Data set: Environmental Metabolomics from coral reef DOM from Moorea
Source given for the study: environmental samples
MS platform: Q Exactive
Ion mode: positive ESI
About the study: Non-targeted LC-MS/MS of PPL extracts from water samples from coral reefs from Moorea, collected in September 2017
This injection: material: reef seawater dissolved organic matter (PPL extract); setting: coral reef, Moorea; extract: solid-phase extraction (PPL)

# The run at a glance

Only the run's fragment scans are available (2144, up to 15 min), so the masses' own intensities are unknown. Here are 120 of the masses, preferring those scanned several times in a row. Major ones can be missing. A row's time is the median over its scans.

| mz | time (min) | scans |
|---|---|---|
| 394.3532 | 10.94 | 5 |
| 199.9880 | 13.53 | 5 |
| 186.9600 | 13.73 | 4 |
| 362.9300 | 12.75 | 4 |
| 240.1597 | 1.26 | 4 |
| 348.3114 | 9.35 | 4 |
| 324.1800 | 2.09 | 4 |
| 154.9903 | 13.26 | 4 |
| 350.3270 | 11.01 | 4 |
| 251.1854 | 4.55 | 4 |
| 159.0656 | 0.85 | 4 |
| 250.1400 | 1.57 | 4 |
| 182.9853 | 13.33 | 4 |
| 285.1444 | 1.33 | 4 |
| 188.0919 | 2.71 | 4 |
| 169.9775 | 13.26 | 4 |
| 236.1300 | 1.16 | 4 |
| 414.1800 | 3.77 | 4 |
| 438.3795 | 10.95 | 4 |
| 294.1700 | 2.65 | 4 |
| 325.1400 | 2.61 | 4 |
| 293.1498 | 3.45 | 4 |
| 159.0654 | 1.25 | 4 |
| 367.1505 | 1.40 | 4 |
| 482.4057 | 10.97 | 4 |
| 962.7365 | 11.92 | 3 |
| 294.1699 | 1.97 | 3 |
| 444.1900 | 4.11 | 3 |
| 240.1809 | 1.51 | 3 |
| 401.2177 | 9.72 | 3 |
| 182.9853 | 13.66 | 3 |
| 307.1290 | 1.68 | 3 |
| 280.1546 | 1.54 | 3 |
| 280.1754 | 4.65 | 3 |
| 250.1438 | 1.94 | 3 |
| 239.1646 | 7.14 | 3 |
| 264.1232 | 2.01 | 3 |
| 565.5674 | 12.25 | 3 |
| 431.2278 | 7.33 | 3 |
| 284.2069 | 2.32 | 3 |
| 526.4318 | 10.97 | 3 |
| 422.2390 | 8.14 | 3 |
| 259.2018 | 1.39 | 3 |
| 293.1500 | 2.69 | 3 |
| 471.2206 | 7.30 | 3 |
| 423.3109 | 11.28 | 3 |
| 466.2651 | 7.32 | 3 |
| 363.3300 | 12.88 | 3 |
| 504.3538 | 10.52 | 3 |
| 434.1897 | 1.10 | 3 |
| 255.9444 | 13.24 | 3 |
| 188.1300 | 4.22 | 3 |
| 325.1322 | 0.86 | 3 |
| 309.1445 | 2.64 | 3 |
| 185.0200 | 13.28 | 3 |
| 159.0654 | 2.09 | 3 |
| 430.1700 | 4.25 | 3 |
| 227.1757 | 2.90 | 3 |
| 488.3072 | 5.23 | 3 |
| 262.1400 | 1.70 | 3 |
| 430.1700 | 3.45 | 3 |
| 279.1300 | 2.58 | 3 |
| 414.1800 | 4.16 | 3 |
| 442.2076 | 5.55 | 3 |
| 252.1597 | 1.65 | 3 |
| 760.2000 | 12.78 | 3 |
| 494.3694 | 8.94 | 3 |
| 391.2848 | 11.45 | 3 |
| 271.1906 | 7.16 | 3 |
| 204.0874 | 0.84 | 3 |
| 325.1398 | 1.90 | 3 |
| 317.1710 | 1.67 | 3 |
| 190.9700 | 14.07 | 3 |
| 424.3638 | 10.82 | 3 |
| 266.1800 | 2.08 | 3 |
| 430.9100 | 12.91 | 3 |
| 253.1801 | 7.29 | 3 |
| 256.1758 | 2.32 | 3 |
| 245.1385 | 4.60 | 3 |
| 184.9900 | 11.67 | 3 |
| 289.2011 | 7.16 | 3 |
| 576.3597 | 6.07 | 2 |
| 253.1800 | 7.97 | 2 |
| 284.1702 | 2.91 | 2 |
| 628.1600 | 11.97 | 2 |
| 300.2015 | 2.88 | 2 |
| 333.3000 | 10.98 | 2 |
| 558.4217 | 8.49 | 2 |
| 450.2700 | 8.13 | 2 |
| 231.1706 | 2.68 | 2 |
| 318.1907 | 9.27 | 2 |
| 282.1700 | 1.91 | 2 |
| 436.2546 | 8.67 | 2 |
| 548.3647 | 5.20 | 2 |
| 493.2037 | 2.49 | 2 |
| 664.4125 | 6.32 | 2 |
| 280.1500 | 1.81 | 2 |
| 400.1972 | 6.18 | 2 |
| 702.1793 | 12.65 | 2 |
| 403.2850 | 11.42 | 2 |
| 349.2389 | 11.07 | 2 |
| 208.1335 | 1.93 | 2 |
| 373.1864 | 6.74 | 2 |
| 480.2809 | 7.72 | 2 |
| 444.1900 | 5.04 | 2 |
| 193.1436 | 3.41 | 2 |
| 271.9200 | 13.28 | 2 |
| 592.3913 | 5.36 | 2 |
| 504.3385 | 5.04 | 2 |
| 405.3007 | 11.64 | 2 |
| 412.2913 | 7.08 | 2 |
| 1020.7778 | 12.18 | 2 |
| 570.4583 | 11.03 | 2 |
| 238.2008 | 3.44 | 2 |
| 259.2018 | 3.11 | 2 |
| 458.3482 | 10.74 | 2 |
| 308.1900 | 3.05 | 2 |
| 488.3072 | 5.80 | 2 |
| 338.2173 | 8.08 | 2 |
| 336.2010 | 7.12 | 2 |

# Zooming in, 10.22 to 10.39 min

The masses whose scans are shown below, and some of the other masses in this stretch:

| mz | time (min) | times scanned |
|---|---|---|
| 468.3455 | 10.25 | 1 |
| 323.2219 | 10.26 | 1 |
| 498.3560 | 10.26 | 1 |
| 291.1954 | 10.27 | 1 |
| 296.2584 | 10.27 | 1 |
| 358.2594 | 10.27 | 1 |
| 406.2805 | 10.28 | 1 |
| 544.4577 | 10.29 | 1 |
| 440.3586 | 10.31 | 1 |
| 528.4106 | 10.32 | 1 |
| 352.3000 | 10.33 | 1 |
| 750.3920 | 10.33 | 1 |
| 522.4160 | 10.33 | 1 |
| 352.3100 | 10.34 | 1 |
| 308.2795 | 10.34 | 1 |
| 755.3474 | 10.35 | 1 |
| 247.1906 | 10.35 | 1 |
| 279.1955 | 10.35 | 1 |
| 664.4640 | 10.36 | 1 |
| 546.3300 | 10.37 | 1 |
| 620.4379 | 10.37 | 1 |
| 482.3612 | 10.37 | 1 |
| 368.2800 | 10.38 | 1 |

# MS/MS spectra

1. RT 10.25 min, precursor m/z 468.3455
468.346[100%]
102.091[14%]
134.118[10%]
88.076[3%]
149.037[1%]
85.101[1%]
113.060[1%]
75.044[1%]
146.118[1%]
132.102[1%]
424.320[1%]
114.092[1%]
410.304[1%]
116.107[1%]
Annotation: Best ion formula, uncertain: C23H51NO6P+.
Peaks:
75.044: C3H7O2+
85.101: C6H13+
88.076: C4H10NO+
102.091: C5H12NO+
113.060: C6H9O2+
114.092: C6H12NO+
116.107: C6H14NO+
132.102: C6H14NO2+
134.118: C6H16NO2+
146.118: C7H16NO2+
149.037: C5H10O3P+
410.304: C20H45NO5P+ (C3H6O lost)
424.320: C21H47NO5P+ (C2H4O lost)
468.346: precursor

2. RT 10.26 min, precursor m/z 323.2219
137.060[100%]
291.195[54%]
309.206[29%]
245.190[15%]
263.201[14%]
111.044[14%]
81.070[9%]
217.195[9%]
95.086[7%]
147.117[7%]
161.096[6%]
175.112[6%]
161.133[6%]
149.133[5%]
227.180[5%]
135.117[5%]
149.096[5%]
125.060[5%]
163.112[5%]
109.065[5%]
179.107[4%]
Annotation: Composition C19H31O4+; not identified further.
Peaks:
81.070: C6H9+
95.086: C7H11+
109.065: C7H9O+
111.044: C6H7O2+
125.060: C7H9O2+
135.117: C10H15+
137.060: C8H9O2+
147.117: C11H15+
149.096: C10H13O+
149.133: C11H17+
161.096: C11H13O+
161.133: C12H17+
163.112: C11H15O+
175.112: C12H15O+
179.107: C11H15O2+
217.195: C16H25+
227.180: C17H23+
245.190: C17H25O+ (C2H6O3 lost)
263.201: C17H27O2+ (C2H4O2 lost)
291.195: C18H27O3+ (CH4O lost)
309.206: C18H29O4+ (CH2 lost)

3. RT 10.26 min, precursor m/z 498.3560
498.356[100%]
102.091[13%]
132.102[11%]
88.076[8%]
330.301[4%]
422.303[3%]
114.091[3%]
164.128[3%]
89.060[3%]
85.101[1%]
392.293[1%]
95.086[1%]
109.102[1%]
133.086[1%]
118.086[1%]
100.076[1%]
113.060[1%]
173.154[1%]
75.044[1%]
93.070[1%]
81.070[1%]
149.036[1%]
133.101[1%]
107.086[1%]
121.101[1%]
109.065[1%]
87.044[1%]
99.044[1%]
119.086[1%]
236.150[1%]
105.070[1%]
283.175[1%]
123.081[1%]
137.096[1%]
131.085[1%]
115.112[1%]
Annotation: Fragments with one fitting formula: 173.154 C10H21O2+, 164.128 C7H18NO3+, 133.101 C10H13+, 133.086 C6H13O3+, 132.102 C6H14NO2+, 121.101 C9H13+, 119.086 C9H11+, 118.086 C5H12NO2+, 114.091 C6H12NO+, 113.060 C6H9O2+, 109.102 C8H13+, 109.065 C7H9O+, 107.086 C8H11+, 102.091 C5H12NO+, 100.076 C5H10NO+, 99.044 C5H7O2+, 95.086 C7H11+, 93.070 C7H9+, 89.060 C4H9O2+, 88.076 C4H10NO+, 87.044 C4H7O2+, 85.101 C6H13+, 81.070 C6H9+, 75.044 C3H7O2+. Tentative formulas, best first: C24H53NO7P+ 0.21. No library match.

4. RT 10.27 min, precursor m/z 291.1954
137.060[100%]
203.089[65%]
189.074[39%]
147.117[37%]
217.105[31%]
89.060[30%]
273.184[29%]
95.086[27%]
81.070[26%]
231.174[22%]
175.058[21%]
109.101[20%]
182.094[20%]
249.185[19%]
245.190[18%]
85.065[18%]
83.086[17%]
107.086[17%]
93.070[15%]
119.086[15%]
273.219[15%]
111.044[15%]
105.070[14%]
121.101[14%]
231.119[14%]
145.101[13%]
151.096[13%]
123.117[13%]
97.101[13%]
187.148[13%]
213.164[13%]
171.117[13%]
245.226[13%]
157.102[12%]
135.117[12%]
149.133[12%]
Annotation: Best ion formula, uncertain: C18H27O3+.
Peaks:
81.070: C6H9+
83.086: C6H11+
85.065: C5H9O+
93.070: C7H9+
95.086: C7H11+
97.101: C7H13+
105.070: C8H9+
107.086: C8H11+
109.101: C8H13+
111.044: C6H7O2+
119.086: C9H11+
121.101: C9H13+
123.117: C9H15+
135.117: C10H15+
137.060: C8H9O2+
145.101: C11H13+
147.117: C11H15+
149.133: C11H17+
157.102: C12H13+
171.117: C13H15+
182.094: C10H14O3+•
187.148: C14H19+
213.164: C16H21+ (C2H6O3 lost)
231.174: C16H23O+ (C2H4O2 lost)
245.190: C17H25O+ (CH2O2 lost)
249.185: C16H25O2+ (C2H2O lost)

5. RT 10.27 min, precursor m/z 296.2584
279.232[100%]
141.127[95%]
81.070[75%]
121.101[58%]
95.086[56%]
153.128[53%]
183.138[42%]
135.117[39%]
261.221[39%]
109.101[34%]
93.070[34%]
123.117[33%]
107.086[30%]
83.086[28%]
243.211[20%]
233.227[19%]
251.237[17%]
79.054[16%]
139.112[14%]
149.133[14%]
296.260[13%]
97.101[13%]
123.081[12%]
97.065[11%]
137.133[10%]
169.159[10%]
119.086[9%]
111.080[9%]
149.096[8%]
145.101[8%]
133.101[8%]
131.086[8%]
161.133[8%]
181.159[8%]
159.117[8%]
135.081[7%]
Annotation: Composition C18H34NO2+; not identified further.
Peaks:
79.054: C6H7+
81.070: C6H9+
83.086: C6H11+
93.070: C7H9+
95.086: C7H11+
97.065: C6H9O+
97.101: C7H13+
107.086: C8H11+
109.101: C8H13+
111.080: C7H11O+
119.086: C9H11+
121.101: C9H13+
123.081: C8H11O+
123.117: C9H15+
131.086: C10H11+
133.101: C10H13+
135.081: C9H11O+
135.117: C10H15+
137.133: C10H17+
139.112: C9H15O+
141.127: C9H17O+
145.101: C11H13+
149.096: C10H13O+
149.133: C11H17+
153.128: C10H17O+
159.117: C12H15+
161.133: C12H17+
169.159: C11H21O+
181.159: C12H21O+
183.138: C11H19O2+
233.227: C17H29+ (CH5NO2 lost)
243.211: C18H27+ (2 H2O + NH3 lost)
251.237: C17H31O+ (CH3NO lost)
261.221: C18H29O+ (H2O + NH3 lost)
279.232: C18H31O2+ (NH3 lost)
296.260: precursor

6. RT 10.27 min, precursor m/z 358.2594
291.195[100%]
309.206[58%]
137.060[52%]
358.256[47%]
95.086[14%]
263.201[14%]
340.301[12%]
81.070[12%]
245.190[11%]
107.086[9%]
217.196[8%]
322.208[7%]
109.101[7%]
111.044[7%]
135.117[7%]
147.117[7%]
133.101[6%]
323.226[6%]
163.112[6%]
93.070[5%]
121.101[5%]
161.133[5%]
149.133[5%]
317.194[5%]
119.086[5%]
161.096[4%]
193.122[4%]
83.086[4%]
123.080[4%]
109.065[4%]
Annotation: C19H36NO5+; most likely C19H32O5 as [M+NH4]+. No structure assigned.
Peaks:
81.070: C6H9+
83.086: C6H11+
93.070: C7H9+
95.086: C7H11+
107.086: C8H11+
109.065: C7H9O+
109.101: C8H13+
111.044: C6H7O2+
119.086: C9H11+
121.101: C9H13+
123.080: C8H11O+
133.101: C10H13+
135.117: C10H15+
137.060: C8H9O2+
147.117: C11H15+
149.133: C11H17+
161.096: C11H13O+
161.133: C12H17+
163.112: C11H15O+
193.122: C12H17O2+
217.196: C16H25+
245.190: C17H25O+
263.201: C17H27O2+
291.195: C18H27O3+
309.206: C18H29O4+
358.256: precursor

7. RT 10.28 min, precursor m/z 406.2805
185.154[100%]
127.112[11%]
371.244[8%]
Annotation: C20H40NO7+; most likely C20H36O7 as [M+NH4]+. No structure assigned. Class: Fatty Acyls.
Peaks:
127.112: C8H15O+
185.154: C11H21O2+
371.244: C20H35O6+ (H2O + NH3 lost)

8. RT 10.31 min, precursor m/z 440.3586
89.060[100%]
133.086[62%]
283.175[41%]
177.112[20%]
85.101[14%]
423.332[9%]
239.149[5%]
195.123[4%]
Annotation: C22H50NO7+; most likely C22H46O7 as [M+NH4]+. No structure assigned. Class: Organooxygen compounds.
Ranked candidates for C22H46O7 [M+NH4]+:
CCCCCCCCCCOCCOCCOCCOCCOCCOCCO (0.45)
CC(C)CCCCCCCOCCOCCOCCOCCOCCOCCO (0.06)
none of these (0.49)
Peaks:
85.101: C6H13+
89.060: C4H9O2+
133.086: C6H13O3+
177.112: C8H17O4+
195.123: C8H19O5+
239.149: C10H23O6+
283.175: C12H27O7+
423.332: C22H47O7+ (NH3 lost)

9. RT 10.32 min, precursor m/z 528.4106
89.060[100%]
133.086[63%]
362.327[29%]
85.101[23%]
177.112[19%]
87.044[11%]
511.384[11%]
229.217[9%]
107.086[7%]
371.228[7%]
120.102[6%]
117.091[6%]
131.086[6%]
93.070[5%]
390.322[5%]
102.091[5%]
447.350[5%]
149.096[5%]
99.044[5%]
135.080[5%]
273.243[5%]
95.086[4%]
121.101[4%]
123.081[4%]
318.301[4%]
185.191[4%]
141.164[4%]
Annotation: Composition C26H58NO9+; not identified further. Class: Organooxygen compounds.
Peaks:
85.101: C6H13+
87.044: C4H7O2+
89.060: C4H9O2+
93.070: C7H9+
95.086: C7H11+
99.044: C5H7O2+
107.086: C8H11+
117.091: C6H13O2+
121.101: C9H13+
123.081: C8H11O+
131.086: C10H11+
133.086: C6H13O3+
135.080: C9H11O+
141.164: C10H21+
149.096: C10H13O+
177.112: C8H17O4+
185.191: C12H25O+
229.217: C14H29O2+
273.243: C16H33O3+
318.301: C18H40NO3+
362.327: C20H44NO4+
371.228: C16H35O9+
511.384: C26H55O9+ (NH3 lost)

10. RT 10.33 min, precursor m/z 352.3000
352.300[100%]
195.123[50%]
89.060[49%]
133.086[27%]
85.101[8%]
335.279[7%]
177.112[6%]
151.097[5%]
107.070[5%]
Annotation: Best ion formula, uncertain: C25H38N+. May be an in-source fragment. Much of the strong signal is not assigned to this ion.

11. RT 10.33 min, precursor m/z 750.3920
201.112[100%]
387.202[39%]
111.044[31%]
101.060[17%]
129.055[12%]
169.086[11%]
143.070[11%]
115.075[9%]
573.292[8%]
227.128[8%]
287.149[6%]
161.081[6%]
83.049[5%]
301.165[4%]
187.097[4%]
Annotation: C35H60NO16+; most likely C35H56O16 as [M+NH4]+. No structure assigned. Class: Carboxylic acids and derivatives.
Peaks:
83.049: C5H7O+
101.060: C5H9O2+
111.044: C6H7O2+
115.075: C6H11O2+
129.055: C6H9O3+
143.070: C7H11O3+
161.081: C7H13O4+
169.086: C9H13O3+
187.097: C9H15O4+
201.112: C10H17O4+
227.128: C12H19O4+
287.149: C14H23O6+
301.165: C15H25O6+
387.202: C19H31O8+
573.292: C28H45O12+

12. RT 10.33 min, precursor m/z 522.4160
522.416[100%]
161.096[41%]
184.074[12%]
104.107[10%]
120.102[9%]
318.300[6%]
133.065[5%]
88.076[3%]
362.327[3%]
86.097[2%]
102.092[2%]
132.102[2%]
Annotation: Fragments with one fitting formula: 120.102 C5H14NO2+, 104.107 C5H14NO+, 88.076 C4H10NO+, 86.097 C5H12N+. No confident formula. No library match.

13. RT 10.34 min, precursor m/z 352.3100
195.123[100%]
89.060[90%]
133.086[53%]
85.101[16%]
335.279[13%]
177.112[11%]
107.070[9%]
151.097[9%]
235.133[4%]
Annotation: Fragments with one fitting formula: 151.097 C6H15O4+, 133.086 C6H13O3+, 107.070 C4H11O3+, 89.060 C4H9O2+, 85.101 C6H13+. No confident formula. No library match.

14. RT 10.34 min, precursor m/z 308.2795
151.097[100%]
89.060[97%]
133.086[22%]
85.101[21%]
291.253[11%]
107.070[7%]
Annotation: [M+NH4]+ of C16H34O4; a weak lead is 2-[2-(2-decoxyethoxy)ethoxy]ethanol, CCCCCCCCCCOCCOCCOCCO or something close to it. Class: Organooxygen compounds.
Peaks:
85.101: C6H13+
107.070: C4H11O3+
151.097: C6H15O4+
291.253: C16H35O4+ (NH3 lost)

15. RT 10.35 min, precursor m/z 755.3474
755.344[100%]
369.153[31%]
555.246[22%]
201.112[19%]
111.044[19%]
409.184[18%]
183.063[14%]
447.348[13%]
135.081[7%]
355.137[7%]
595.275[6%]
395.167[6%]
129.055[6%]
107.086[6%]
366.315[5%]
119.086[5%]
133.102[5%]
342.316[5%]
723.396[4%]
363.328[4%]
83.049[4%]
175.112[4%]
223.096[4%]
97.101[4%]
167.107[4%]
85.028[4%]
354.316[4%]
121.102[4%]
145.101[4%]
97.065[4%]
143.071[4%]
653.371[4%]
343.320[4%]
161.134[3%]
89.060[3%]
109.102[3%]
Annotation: Comes out with scan 11, and together they fit one molecule, C35H56O16, as [M+NH4]+ there and [M+Na]+ here. That would make the ion C35H56NaO16+.
Peaks:
83.049: C5H7O+
85.028: C4H5O2+
89.060: C4H9O2+
97.065: C6H9O+
97.101: C7H13+
107.086: C8H11+
109.102: C8H13+
111.044: C6H7O2+
119.086: C9H11+
121.102: C9H13+
129.055: C6H9O3+
133.102: C10H13+
135.081: C9H11O+
143.071: C7H11O3+
145.101: C11H13+
167.107: C10H15O2+
175.112: C12H15O+
183.063: C7H12NaO4+
201.112: C10H17O4+
355.137: C15H24NaO8+
369.153: C16H26NaO8+
395.167: C18H28NaO8+
409.184: C19H30NaO8+
447.348: C28H47O4+
555.246: C27H39O12+
755.344: precursor

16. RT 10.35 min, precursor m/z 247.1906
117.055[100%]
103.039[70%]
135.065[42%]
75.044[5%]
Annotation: C13H27O4+; most likely C13H26O4 as [M+H]+. No structure assigned.
Peaks:
75.044: C3H7O2+
103.039: C4H7O3+
117.055: C5H9O3+
135.065: C5H11O4+

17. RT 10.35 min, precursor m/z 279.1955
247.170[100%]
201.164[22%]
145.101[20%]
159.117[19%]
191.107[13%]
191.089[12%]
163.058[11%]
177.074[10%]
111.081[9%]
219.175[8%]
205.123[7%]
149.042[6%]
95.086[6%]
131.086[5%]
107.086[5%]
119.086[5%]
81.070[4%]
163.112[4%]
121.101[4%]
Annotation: Composition C17H27O3+; not identified further.
Peaks:
81.070: C6H9+
95.086: C7H11+
107.086: C8H11+
111.081: C7H11O+
119.086: C9H11+
121.101: C9H13+
131.086: C10H11+
145.101: C11H13+
159.117: C12H15+
163.112: C11H15O+
191.107: C12H15O2+ (C5H12O lost)
201.164: C15H21+ (C2H6O3 lost)
205.123: C13H17O2+ (C4H10O lost)
219.175: C15H23O+ (C2H4O2 lost)
247.170: C16H23O2+ (CH4O lost)

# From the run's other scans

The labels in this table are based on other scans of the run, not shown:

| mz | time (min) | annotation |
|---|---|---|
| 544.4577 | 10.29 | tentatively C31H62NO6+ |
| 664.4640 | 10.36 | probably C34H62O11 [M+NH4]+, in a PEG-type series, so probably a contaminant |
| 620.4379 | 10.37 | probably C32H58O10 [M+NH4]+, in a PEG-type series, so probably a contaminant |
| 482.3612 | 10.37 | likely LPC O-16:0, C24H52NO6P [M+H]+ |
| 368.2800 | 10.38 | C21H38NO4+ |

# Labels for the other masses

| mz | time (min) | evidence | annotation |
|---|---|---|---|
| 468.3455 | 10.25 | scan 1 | tentatively C23H51NO6P+ |
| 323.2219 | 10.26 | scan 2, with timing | probably [M+H-H2O]+ of the molecule that gives 358.2594 (C19H32O5) |
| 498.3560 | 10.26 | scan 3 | unknown |
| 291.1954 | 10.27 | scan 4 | tentatively C18H27O3+ |
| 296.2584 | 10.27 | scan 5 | C18H34NO2+ |
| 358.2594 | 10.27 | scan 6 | probably C19H32O5 [M+NH4]+ |
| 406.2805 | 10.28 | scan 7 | probably C20H36O7 [M+NH4]+ |
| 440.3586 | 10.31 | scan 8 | probably C22H46O7 [M+NH4]+ |
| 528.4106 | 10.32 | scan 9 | C26H58NO9+ |
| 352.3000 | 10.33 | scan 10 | tentatively C25H38N+ (the spectrum may be mixed) |
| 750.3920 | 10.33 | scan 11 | probably C35H56O16 [M+NH4]+ |
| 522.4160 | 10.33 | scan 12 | unknown |
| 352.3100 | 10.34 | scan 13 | unknown |
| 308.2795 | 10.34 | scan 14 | tentatively 2-[2-(2-decoxyethoxy)ethoxy]ethanol or an isomer, C16H34O4 [M+NH4]+, usually a lab contaminant |
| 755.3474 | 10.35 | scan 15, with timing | probably [M+Na]+ of the molecule that gives 750.3920 (C35H56O16) |
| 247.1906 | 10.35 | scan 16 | probably C13H26O4 [M+H]+ |
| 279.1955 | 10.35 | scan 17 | C17H27O3+ |
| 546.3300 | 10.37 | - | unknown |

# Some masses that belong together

- At 10.27 min, 2 masses probably come from one molecule, C19H32O5: 358.2594 [M+NH4]+ and 323.2219 [M+H-H2O]+.
- At 10.33 min, 2 masses probably come from one molecule, C35H56O16: 750.3920 [M+NH4]+ and 755.3474 [M+Na]+.